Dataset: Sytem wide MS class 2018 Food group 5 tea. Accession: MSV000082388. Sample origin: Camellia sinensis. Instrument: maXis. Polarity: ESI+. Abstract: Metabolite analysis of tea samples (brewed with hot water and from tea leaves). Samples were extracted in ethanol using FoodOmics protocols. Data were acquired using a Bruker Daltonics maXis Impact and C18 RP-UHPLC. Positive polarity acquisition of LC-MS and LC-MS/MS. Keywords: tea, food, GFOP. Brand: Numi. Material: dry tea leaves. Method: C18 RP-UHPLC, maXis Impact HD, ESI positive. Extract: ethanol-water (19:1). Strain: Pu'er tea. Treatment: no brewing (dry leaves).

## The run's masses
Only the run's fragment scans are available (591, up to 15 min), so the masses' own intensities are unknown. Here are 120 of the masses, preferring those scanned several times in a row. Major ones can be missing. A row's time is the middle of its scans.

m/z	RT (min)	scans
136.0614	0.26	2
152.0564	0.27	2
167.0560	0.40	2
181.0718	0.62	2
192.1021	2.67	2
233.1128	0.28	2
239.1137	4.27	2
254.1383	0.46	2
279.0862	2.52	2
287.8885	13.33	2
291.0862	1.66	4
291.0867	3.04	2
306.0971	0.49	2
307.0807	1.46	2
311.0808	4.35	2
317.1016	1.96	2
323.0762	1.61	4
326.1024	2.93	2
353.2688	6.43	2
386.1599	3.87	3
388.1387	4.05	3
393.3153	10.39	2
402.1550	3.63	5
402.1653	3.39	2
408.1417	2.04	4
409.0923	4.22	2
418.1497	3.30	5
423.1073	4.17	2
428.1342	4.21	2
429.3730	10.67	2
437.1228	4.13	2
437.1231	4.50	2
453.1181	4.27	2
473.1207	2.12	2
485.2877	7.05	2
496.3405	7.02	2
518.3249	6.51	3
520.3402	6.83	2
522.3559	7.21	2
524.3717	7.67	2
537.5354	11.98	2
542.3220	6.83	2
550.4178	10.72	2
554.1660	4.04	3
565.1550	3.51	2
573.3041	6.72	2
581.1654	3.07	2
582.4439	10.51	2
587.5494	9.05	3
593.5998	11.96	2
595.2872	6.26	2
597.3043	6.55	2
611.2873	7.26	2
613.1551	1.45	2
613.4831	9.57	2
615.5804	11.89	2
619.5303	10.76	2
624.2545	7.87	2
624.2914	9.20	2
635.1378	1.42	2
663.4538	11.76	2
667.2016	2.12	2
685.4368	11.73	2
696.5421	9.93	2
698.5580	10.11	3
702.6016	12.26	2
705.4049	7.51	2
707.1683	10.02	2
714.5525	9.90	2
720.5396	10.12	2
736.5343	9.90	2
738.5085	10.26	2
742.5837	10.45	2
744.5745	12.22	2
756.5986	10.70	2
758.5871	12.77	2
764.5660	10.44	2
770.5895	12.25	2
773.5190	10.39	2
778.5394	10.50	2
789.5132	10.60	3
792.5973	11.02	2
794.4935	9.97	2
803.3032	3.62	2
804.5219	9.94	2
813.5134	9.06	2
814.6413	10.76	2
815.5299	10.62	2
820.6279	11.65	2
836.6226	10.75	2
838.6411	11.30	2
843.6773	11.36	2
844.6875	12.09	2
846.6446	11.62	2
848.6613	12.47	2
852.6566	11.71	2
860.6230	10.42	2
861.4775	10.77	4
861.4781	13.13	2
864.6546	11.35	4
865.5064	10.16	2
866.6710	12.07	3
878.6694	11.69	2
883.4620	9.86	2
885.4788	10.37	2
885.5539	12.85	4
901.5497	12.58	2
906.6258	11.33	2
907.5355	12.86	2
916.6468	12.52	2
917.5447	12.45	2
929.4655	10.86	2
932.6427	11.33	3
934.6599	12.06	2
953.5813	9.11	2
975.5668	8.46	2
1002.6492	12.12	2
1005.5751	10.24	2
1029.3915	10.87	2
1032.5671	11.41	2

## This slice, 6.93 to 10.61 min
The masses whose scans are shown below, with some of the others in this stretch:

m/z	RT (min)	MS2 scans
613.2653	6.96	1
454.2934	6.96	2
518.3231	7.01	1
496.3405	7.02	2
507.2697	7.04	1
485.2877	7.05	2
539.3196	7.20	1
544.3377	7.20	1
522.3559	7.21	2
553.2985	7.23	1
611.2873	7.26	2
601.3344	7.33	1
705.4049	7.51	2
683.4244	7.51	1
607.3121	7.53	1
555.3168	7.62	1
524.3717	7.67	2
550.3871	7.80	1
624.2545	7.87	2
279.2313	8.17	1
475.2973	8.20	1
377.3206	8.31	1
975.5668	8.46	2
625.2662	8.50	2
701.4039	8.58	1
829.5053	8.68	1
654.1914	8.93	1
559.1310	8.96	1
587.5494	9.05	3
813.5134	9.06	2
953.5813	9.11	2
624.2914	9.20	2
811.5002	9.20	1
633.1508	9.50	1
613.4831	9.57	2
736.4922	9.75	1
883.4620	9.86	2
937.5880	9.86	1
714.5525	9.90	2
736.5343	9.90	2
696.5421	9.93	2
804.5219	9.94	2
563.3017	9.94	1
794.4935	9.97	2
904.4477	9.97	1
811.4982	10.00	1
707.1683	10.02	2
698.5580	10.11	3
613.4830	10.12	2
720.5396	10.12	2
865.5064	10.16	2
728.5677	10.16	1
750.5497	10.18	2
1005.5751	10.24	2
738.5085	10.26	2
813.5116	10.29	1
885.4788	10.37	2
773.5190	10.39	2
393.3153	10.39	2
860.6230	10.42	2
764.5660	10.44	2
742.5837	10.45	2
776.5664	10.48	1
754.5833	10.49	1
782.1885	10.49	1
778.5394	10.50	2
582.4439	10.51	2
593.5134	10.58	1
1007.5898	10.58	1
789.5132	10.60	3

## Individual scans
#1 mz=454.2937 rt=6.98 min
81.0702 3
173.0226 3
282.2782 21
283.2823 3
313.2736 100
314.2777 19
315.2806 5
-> lysophosphatidylethanolamine; LPE 16:0; C21H44NO7P; [M+H]+.
Annotated peaks: 313.2736 C19H37O3+ (C2H8NO4P lost); 282.2782 C18H36NO+ (C3H9O6P lost)

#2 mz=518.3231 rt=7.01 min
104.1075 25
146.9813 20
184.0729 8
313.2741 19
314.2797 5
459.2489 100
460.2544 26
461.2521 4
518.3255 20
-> C24H50NO7P, [M+Na]+: LPC 16:0 or an isomer (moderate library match). Belongs to lysophosphatidylcholine.
Annotated peaks: 518.3255 C24H50NNaO7P+ precursor; 459.2489 C21H41NaO7P+ (C3H9N lost); 313.2741 C19H37O3+; 146.9813 C2H5NaO4P+; 104.1075 C5H14NO+

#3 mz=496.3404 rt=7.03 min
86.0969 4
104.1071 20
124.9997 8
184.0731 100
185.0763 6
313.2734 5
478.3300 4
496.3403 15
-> Comes out with scan 2, and the two masses fit one molecule, C24H50NO7P, as [M+Na]+ there and [M+H]+ here. Fragments are those of a lysophosphatidylcholine. Mass fits LPC 16:0, C24H50NO7P, as [M+H]+. Branching and the place of the chain on the backbone are not determined.
Annotated peaks: 496.3403 C24H51NO7P+ precursor; 313.2734 C19H37O3+ (C5H14NO4P lost); 184.0731 C5H15NO4P+; 124.9997 C2H6O4P+; 104.1071 C5H14NO+; 86.0969 C5H12N+

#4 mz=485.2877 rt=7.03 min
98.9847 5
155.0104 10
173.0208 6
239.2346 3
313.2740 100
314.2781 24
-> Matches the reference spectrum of LPG 16:0: C22H45O9P, ion [M+H]+.
Annotated peaks: 313.2740 C19H37O3+ (C3H9O6P lost); 173.0208 C3H10O6P+; 155.0104 C3H8O5P+

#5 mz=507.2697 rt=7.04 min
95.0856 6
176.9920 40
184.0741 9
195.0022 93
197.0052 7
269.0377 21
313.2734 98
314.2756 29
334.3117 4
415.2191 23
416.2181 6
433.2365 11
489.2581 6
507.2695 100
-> Appears at about the same time as scan 4, and together they fit one molecule, C22H45O9P, as [M+H]+ there and [M+Na]+ here. [M+Na]+ of LPG 16:0, C22H45O9P. (p = 0.90).
Annotated peaks: 507.2695 C22H45NaO9P+ precursor; 489.2581 C22H43NaO8P+ (H2O lost); 433.2365 C21H38O7P+; 415.2191 C19H37NaO6P+ (C3H8O3 lost); 313.2734 C19H37O3+ (C3H8NaO6P lost); 195.0022 C3H9NaO6P+; 176.9920 C3H7NaO5P+; 95.0856 C7H11+

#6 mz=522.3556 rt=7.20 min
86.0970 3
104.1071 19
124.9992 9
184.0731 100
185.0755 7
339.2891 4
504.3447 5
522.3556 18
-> [M+H]+ of LPC 18:1, C26H52NO7P (rule-based lipid annotation).
Annotated peaks: 522.3556 C26H53NO7P+ precursor; 504.3447 C26H51NO6P+ (H2O lost); 184.0731 C5H15NO4P+; 124.9992 C2H6O4P+; 104.1071 C5H14NO+

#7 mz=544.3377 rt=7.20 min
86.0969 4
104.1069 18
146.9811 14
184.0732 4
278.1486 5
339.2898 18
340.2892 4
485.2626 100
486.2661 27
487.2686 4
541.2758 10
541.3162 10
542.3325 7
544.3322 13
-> Comes out with scan 6, and the two masses fit one molecule, C26H52NO7P, as [M+H]+ there and [M+Na]+ here. The ion is then C26H52NNaO7P+.
Annotated peaks: 544.3322 C26H52NNaO7P+ precursor; 485.2626 C23H43NaO7P+ (C3H9N lost); 339.2898 C21H39O3+; 278.1486 C10H26NNaO4P+; 146.9811 C2H5NaO4P+; 104.1069 C5H14NO+; 86.0969 C5H12N+

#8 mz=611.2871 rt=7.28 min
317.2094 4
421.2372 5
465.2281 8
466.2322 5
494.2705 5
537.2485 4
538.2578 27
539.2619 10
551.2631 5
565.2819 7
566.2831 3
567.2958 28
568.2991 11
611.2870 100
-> Likely formula C35H38N4O6 ([M+H]+, ion C35H39N4O6+). (p = 0.96). Likely class: Tetrapyrroles and derivatives.
Annotated peaks: 611.2870 C35H39N4O6+ precursor; 567.2958 C34H39N4O4+ (CO2 lost); 565.2819 C34H37N4O4+ (CH2O2 lost); 551.2631 C33H35N4O4+ (C2H4O2 lost); 538.2578 C34H36NO5+ (CH3N3O lost); 537.2485 C32H33N4O4+ (C3H6O2 lost); 494.2705 C33H36NO3+ (C2H3N3O3 lost); 466.2322 C26H32N3O5+ (C9H7NO lost); 465.2281 C29H29N4O2+ (C6H10O4 lost)

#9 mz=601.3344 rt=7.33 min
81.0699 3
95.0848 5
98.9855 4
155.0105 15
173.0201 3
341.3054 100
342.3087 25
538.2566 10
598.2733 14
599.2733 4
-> Probably LPI 18:0, C27H53O12P, as [M+H]+. (p = 0.76).
Annotated peaks: 341.3054 C21H41O3+; 155.0105 C3H8O5P+; 95.0848 C7H11+

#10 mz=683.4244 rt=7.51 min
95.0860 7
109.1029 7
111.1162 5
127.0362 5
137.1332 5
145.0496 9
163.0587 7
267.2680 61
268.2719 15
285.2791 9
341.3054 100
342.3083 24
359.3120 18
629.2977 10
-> Likely formula C33H62O14 ([M+H]+, ion C33H63O14+). (p = 0.85). Likely class: Glycerolipids. This ion alone may not settle the call.
Annotated peaks: 341.3054 C21H41O3+; 285.2791 C18H37O2+; 267.2680 C18H35O+; 145.0496 C6H9O4+; 137.1332 C10H17+; 111.1162 C8H15+; 95.0860 C7H11+

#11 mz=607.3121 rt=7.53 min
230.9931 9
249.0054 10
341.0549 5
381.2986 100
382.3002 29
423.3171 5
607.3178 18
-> Probably SQMG 18:0, C27H52O11S, as [M+Na]+. (p = 0.79).
Annotated peaks: 607.3178 C27H52NaO11S+ precursor; 341.0549 C11H17O10S+; 249.0054 C8H9O7S+

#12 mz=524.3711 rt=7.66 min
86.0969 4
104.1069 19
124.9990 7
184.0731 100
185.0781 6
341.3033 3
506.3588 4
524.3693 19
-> Lipid: LPC 18:0 (C26H54NO7P, [M+H]+). The spectrum gives chain length, not branching or attachment site.
Annotated peaks: 524.3693 C26H55NO7P+ precursor; 506.3588 C26H53NO6P+ (H2O lost); 184.0731 C5H15NO4P+; 124.9990 C2H6O4P+; 104.1069 C5H14NO+

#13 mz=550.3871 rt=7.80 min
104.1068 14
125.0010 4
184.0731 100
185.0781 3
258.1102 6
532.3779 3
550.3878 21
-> Level 3: LPC 20:1 | C28H56NO7P | [M+H]+. The chain is known only by its carbons and double bonds.
Annotated peaks: 550.3878 C28H57NO7P+ precursor; 258.1102 C8H21NO6P+; 184.0731 C5H15NO4P+; 104.1068 C5H14NO+

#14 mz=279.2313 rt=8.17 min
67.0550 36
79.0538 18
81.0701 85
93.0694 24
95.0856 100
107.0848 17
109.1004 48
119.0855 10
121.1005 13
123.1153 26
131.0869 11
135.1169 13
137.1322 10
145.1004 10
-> Ion formula C18H31O2+; adduct and structure open. (p = 1.00).
Annotated peaks: 145.1004 C11H13+; 137.1322 C10H17+ (C8H14O2 lost); 135.1169 C10H15+ (C8H16O2 lost); 121.1005 C9H13+ (C9H18O2 lost); 119.0855 C9H11+ (C9H20O2 lost); 109.1004 C8H13+ (C10H18O2 lost); 107.0848 C8H11+ (C10H20O2 lost); 95.0856 C7H11+ (C11H20O2 lost); 93.0694 C7H9+ (C11H22O2 lost); 81.0701 C6H9+ (C12H22O2 lost); 79.0538 C6H7+; 67.0550 C5H7+

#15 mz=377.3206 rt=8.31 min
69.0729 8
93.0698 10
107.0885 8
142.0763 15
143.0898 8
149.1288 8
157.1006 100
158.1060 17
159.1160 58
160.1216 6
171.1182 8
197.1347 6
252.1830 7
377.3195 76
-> Tentative formulas, best first: C28H41+, score 0.56. If C28H41+: assigned ions: 159.1160 C12H15+, 157.1006 C12H13+, 93.0698 C7H9+.

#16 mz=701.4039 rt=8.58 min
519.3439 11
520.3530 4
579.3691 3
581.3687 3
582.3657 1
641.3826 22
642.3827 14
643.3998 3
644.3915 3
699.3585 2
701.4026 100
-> Likely formula C41H58O8 ([M+Na]+, ion C41H58NaO8+). (p = 0.95). Likely class: Prenol lipids.
Annotated peaks: 701.4026 C41H58NaO8+ precursor; 579.3691 C36H51O6+ (C5H7NaO2 lost)

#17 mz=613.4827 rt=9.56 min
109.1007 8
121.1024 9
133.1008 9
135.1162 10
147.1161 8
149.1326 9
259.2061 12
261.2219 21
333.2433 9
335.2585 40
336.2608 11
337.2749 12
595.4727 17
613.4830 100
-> Ion formula C39H65O5+; adduct and structure open. (p = 1.00). Likely class: Glycerolipids.
Annotated peaks: 613.4830 C39H65O5+ precursor; 595.4727 C39H63O4+ (H2O lost); 337.2749 C21H37O3+; 335.2585 C21H35O3+; 333.2433 C21H33O3+; 261.2219 C18H29O+; 259.2061 C18H27O+; 149.1326 C11H17+; 147.1161 C11H15+; 135.1162 C10H15+; 133.1008 C10H13+; 109.1007 C8H13+

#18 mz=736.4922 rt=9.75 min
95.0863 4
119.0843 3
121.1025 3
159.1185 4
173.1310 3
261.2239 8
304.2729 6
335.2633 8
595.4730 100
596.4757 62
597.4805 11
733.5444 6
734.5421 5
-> Fragments are those of a phosphatidylethanolamine. Mass fits PE 36:6, C41H70NO8P, as [M+H]+.
Annotated peaks: 595.4730 C39H63O4+ (C2H8NO4P lost)

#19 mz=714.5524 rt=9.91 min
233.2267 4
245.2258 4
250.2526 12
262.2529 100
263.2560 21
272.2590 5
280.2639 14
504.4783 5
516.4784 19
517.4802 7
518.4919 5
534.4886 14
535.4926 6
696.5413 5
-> A weak lead: HexCer 34:2;O3, C40H75NO9, [M+H]+. (p = 0.53).
Annotated peaks: 696.5413 C40H74NO8+ (H2O lost); 534.4886 C34H64NO3+ (C6H12O6 lost); 518.4919 C34H64NO2+ (C6H12O7 lost); 516.4784 C34H62NO2+ (C6H14O7 lost); 504.4783 C33H62NO2+; 280.2639 C18H34NO+; 272.2590 C16H34NO2+; 262.2529 C18H32N+; 250.2526 C17H32N+

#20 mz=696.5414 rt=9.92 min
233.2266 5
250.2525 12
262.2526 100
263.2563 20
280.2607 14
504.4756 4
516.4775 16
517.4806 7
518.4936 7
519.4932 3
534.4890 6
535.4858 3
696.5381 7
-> Appears at about the same time as scan 19, and the two masses fit one molecule, C40H75NO9, as [M+H]+ there and [M+H-H2O]+ here. So this ion is probably C40H74NO8+.
Annotated peaks: 696.5381 C40H74NO8+ precursor; 534.4890 C34H64NO3+ (C6H10O5 lost); 518.4936 C34H64NO2+ (C6H10O6 lost); 516.4775 C34H62NO2+ (C6H12O6 lost); 504.4756 C33H62NO2+ (C7H12O6 lost); 262.2526 C18H32N+; 250.2525 C17H32N+; 233.2266 C17H29+

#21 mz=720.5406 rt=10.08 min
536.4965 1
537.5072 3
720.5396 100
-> Ion formula C40H75NNaO8+; adduct and structure open. This ion alone may not settle the call.

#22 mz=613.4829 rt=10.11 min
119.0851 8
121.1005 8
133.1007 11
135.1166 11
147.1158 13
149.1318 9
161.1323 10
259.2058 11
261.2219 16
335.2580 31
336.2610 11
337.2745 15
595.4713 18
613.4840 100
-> Ion formula C39H65O5+; adduct and structure open. (p = 1.00). Likely class: Glycerolipids.
Annotated peaks: 613.4840 C39H65O5+ precursor; 595.4713 C39H63O4+ (H2O lost); 337.2745 C21H37O3+; 335.2580 C21H35O3+; 261.2219 C18H29O+; 259.2058 C18H27O+; 161.1323 C12H17+; 149.1318 C11H17+; 147.1158 C11H15+; 135.1166 C10H15+; 133.1007 C10H13+; 121.1005 C9H13+; 119.0851 C9H11+

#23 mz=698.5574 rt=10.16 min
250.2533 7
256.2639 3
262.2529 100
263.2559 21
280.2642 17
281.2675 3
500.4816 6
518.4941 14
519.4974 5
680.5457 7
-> Likely formula C40H75NO8 ([M+H]+, ion C40H76NO8+). (p = 0.99).
Annotated peaks: 680.5457 C40H74NO7+ (H2O lost); 518.4941 C34H64NO2+ (C6H12O6 lost); 500.4816 C34H62NO+ (C6H14O7 lost); 280.2642 C18H34NO+; 262.2529 C18H32N+; 250.2533 C17H32N+

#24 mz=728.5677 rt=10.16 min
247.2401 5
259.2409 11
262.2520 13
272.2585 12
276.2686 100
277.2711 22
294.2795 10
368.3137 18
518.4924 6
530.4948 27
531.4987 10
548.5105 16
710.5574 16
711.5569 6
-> [M+H]+ of HexCer 35:2;O3, C41H77NO9. (p = 0.93).
Annotated peaks: 710.5574 C41H76NO8+ (H2O lost); 530.4948 C35H64NO2+ (C6H14O7 lost); 518.4924 C34H64NO2+; 368.3137 C22H42NO3+; 294.2795 C19H36NO+; 276.2686 C19H34N+; 272.2585 C16H34NO2+; 262.2520 C18H32N+; 259.2409 C19H31+

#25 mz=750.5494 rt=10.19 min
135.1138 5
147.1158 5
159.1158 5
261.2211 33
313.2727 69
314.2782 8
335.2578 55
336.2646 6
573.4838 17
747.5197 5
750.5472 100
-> Appears at about the same time as scan 24, and together they fit one molecule, C41H77NO9, as [M+H]+ there and [M+Na]+ here. Probably HexCer 35:2;O3, C41H77NO9, as [M+Na]+. This ion alone may not settle the call. (p = 0.86).
Annotated peaks: 750.5472 C41H77NNaO9+ precursor; 335.2578 C21H35O3+; 313.2727 C19H37O3+; 261.2211 C18H29O+; 159.1158 C12H15+; 147.1158 C11H15+

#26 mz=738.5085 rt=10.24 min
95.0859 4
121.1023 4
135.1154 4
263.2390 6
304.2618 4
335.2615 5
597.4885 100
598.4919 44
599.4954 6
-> Level 3: PE 36:5 | C41H72NO8P | [M+H]+. Only the total of carbons and double bonds is known.
Annotated peaks: 597.4885 C39H65O4+ (C2H8NO4P lost)

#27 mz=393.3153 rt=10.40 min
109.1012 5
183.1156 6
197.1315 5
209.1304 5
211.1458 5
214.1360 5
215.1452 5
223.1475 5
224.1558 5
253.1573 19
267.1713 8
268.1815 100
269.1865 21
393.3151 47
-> Tentative formulas, best first: C28H41O+, score 0.77. If C28H41O+: fragment formulas: 253.1573 C18H21O+, 223.1475 C17H19+, 197.1315 C15H17+, 183.1156 C14H15+, 109.1012 C8H13+.

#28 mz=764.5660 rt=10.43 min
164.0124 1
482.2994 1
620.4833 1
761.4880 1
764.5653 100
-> [M+Na]+ of HexCer 36:2;O3, C42H79NO9. This ion alone may not settle the call. (p = 0.92).
Annotated peaks: 764.5653 C42H79NNaO9+ precursor; 620.4833 C35H67NNaO6+ (C7H12O3 lost)

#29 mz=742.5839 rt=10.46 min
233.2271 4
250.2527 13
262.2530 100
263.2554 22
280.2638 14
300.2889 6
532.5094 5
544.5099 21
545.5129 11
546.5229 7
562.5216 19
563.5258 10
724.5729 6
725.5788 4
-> Elutes with scan 28, and together they fit one molecule, C42H79NO9, as [M+Na]+ there and [M+H]+ here. That would make the ion C42H80NO9+.
Annotated peaks: 724.5729 C42H78NO8+ (H2O lost); 562.5216 C36H68NO3+ (C6H12O6 lost); 546.5229 C36H68NO2+ (C6H12O7 lost); 545.5129 C33H69O5+ (C9H11NO4 lost); 544.5099 C36H66NO2+ (C6H14O7 lost); 532.5094 C35H66NO2+; 300.2889 C18H38NO2+; 280.2638 C18H34NO+; 262.2530 C18H32N+; 250.2527 C17H32N+; 233.2271 C17H29+

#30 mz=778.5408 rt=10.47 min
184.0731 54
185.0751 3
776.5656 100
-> Level 3: PC 36:6 | C44H76NO8P | [M+H]+.
Annotated peaks: 184.0731 C5H15NO4P+

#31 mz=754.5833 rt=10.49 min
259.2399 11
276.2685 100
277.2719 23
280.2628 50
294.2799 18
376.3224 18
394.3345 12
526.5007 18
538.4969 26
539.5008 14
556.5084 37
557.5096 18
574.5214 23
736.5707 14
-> Likely formula C43H79NO9 ([M+H]+, ion C43H80NO9+). (p = 0.99).
Annotated peaks: 736.5707 C43H78NO8+ (H2O lost); 574.5214 C37H68NO3+ (C6H12O6 lost); 556.5084 C37H66NO2+ (C6H14O7 lost); 539.5008 C34H67O4+; 376.3224 C24H42NO2+; 294.2799 C19H36NO+; 280.2628 C18H34NO+; 276.2685 C19H34N+

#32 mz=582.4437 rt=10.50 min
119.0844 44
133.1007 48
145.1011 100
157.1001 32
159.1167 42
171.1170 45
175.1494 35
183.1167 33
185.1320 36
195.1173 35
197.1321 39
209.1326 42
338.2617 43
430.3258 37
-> Low-mass fragments fit 171.1170 C13H15+, 159.1167 C12H15+, 157.1001 C12H13+, 145.1011 C11H13+, 133.1007 C10H13+.

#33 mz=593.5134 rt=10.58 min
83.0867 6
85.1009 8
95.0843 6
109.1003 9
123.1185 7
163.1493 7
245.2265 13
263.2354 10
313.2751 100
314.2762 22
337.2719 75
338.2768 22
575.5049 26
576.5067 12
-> Best ion formula, uncertain: C37H69O5+.
Annotated peaks: 575.5049 C37H67O4+ (H2O lost); 337.2719 C21H37O3+; 313.2751 C19H37O3+; 263.2354 C18H31O+; 245.2265 C18H29+; 109.1003 C8H13+; 85.1009 C6H13+

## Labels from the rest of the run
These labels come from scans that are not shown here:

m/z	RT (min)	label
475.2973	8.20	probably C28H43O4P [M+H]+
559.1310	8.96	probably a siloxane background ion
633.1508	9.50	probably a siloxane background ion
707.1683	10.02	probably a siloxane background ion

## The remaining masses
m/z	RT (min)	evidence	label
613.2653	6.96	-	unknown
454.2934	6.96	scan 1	LPE 16:0, C21H44NO7P [M+H]+
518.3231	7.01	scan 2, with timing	probably [M+Na]+ of the molecule that gives 496.3405 (LPC 16:0)
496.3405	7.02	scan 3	LPC 16:0, C24H50NO7P [M+H]+
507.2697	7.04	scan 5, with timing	probably [M+Na]+ of the molecule that gives 485.2877 (putatively LPG 16:0)
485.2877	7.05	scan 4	putatively LPG 16:0, C22H45O9P [M+H]+
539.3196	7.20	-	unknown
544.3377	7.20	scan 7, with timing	probably [M+Na]+ of the molecule that gives 522.3559 (LPC 18:1)
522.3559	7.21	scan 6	LPC 18:1, C26H52NO7P [M+H]+
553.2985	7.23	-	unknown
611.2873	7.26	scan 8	probably C35H38N4O6 [M+H]+
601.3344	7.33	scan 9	likely LPI 18:0, C27H53O12P [M+H]+
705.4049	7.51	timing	probably [M+Na]+ of the molecule that gives 683.4244 (C33H62O14)
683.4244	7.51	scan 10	probably C33H62O14 [M+H]+
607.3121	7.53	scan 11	likely SQMG 18:0, C27H52O11S [M+Na]+
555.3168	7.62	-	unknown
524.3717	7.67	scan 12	LPC 18:0, C26H54NO7P [M+H]+
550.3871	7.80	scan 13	LPC 20:1, C28H56NO7P [M+H]+
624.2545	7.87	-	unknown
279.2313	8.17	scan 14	C18H31O2+
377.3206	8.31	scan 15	unknown
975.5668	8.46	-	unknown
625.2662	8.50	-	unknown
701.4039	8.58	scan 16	probably C41H58O8 [M+Na]+
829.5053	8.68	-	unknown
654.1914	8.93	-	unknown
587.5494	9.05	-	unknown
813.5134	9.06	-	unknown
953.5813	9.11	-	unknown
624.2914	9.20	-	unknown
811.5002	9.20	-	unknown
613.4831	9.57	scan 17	C39H65O5+
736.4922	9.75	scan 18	PE 36:6, C41H70NO8P [M+H]+
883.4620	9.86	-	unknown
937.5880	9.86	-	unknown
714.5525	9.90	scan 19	tentatively HexCer 34:2;O3, C40H75NO9 [M+H]+
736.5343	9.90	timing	probably [M+Na]+ of the molecule that gives 714.5525 (tentatively HexCer 34:2;O3)
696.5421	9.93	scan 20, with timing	probably [M+H-H2O]+ of the molecule that gives 714.5525 (tentatively HexCer 34:2;O3)
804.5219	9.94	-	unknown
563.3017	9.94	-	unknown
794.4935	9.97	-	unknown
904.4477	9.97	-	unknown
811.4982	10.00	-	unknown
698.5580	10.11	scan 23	probably C40H75NO8 [M+H]+
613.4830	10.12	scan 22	C39H65O5+
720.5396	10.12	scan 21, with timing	probably [M+Na]+ of the molecule that gives 698.5580 (C40H75NO8)
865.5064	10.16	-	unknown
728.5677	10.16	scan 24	HexCer 35:2;O3, C41H77NO9 [M+H]+
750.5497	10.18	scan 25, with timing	probably [M+Na]+ of the molecule that gives 728.5677 (HexCer 35:2;O3)
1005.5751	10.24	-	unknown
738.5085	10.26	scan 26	PE 36:5, C41H72NO8P [M+H]+
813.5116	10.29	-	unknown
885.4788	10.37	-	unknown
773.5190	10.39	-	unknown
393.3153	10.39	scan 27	unknown
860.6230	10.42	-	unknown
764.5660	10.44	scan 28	likely HexCer 36:2;O3, C42H79NO9 [M+Na]+
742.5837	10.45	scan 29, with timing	probably [M+H]+ of the molecule that gives 764.5660 (likely HexCer 36:2;O3)
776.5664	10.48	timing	probably [M+Na]+ of the molecule that gives 754.5833 (C43H79NO9)
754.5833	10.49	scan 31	probably C43H79NO9 [M+H]+
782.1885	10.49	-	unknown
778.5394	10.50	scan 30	PC 36:6, C44H76NO8P [M+H]+
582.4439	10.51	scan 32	unknown
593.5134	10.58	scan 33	tentatively C37H69O5+
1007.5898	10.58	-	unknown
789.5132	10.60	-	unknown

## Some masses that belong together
- At 7.02 min, 2 masses probably come from one molecule, LPC 16:0 (C24H50NO7P): 496.3405 [M+H]+ and 518.3231 [M+Na]+.
- At 7.05 min, 2 masses probably come from one molecule, putatively LPG 16:0 (C22H45O9P): 485.2877 [M+H]+ and 507.2697 [M+Na]+.
- At 7.21 min, 2 masses probably come from one molecule, LPC 18:1 (C26H52NO7P): 522.3559 [M+H]+ and 544.3377 [M+Na]+.
- At 7.51 min, 2 masses probably come from one molecule, C33H62O14: 683.4244 [M+H]+ and 705.4049 [M+Na]+.
- At 9.90 min, 3 masses probably come from one molecule, tentatively HexCer 34:2;O3 (C40H75NO9): 714.5525 [M+H]+, 736.5343 [M+Na]+ and 696.5421 [M+H-H2O]+.
- At 10.11 min, 2 masses probably come from one molecule, C40H75NO8: 698.5580 [M+H]+ and 720.5396 [M+Na]+.
- At 10.16 min, 2 masses probably come from one molecule, HexCer 35:2;O3 (C41H77NO9): 728.5677 [M+H]+ and 750.5497 [M+Na]+.
- At 10.44 min, 2 masses probably come from one molecule, likely HexCer 36:2;O3 (C42H79NO9): 764.5660 [M+Na]+ and 742.5837 [M+H]+.
- At 10.49 min, 2 masses probably come from one molecule, C43H79NO9: 754.5833 [M+H]+ and 776.5664 [M+Na]+.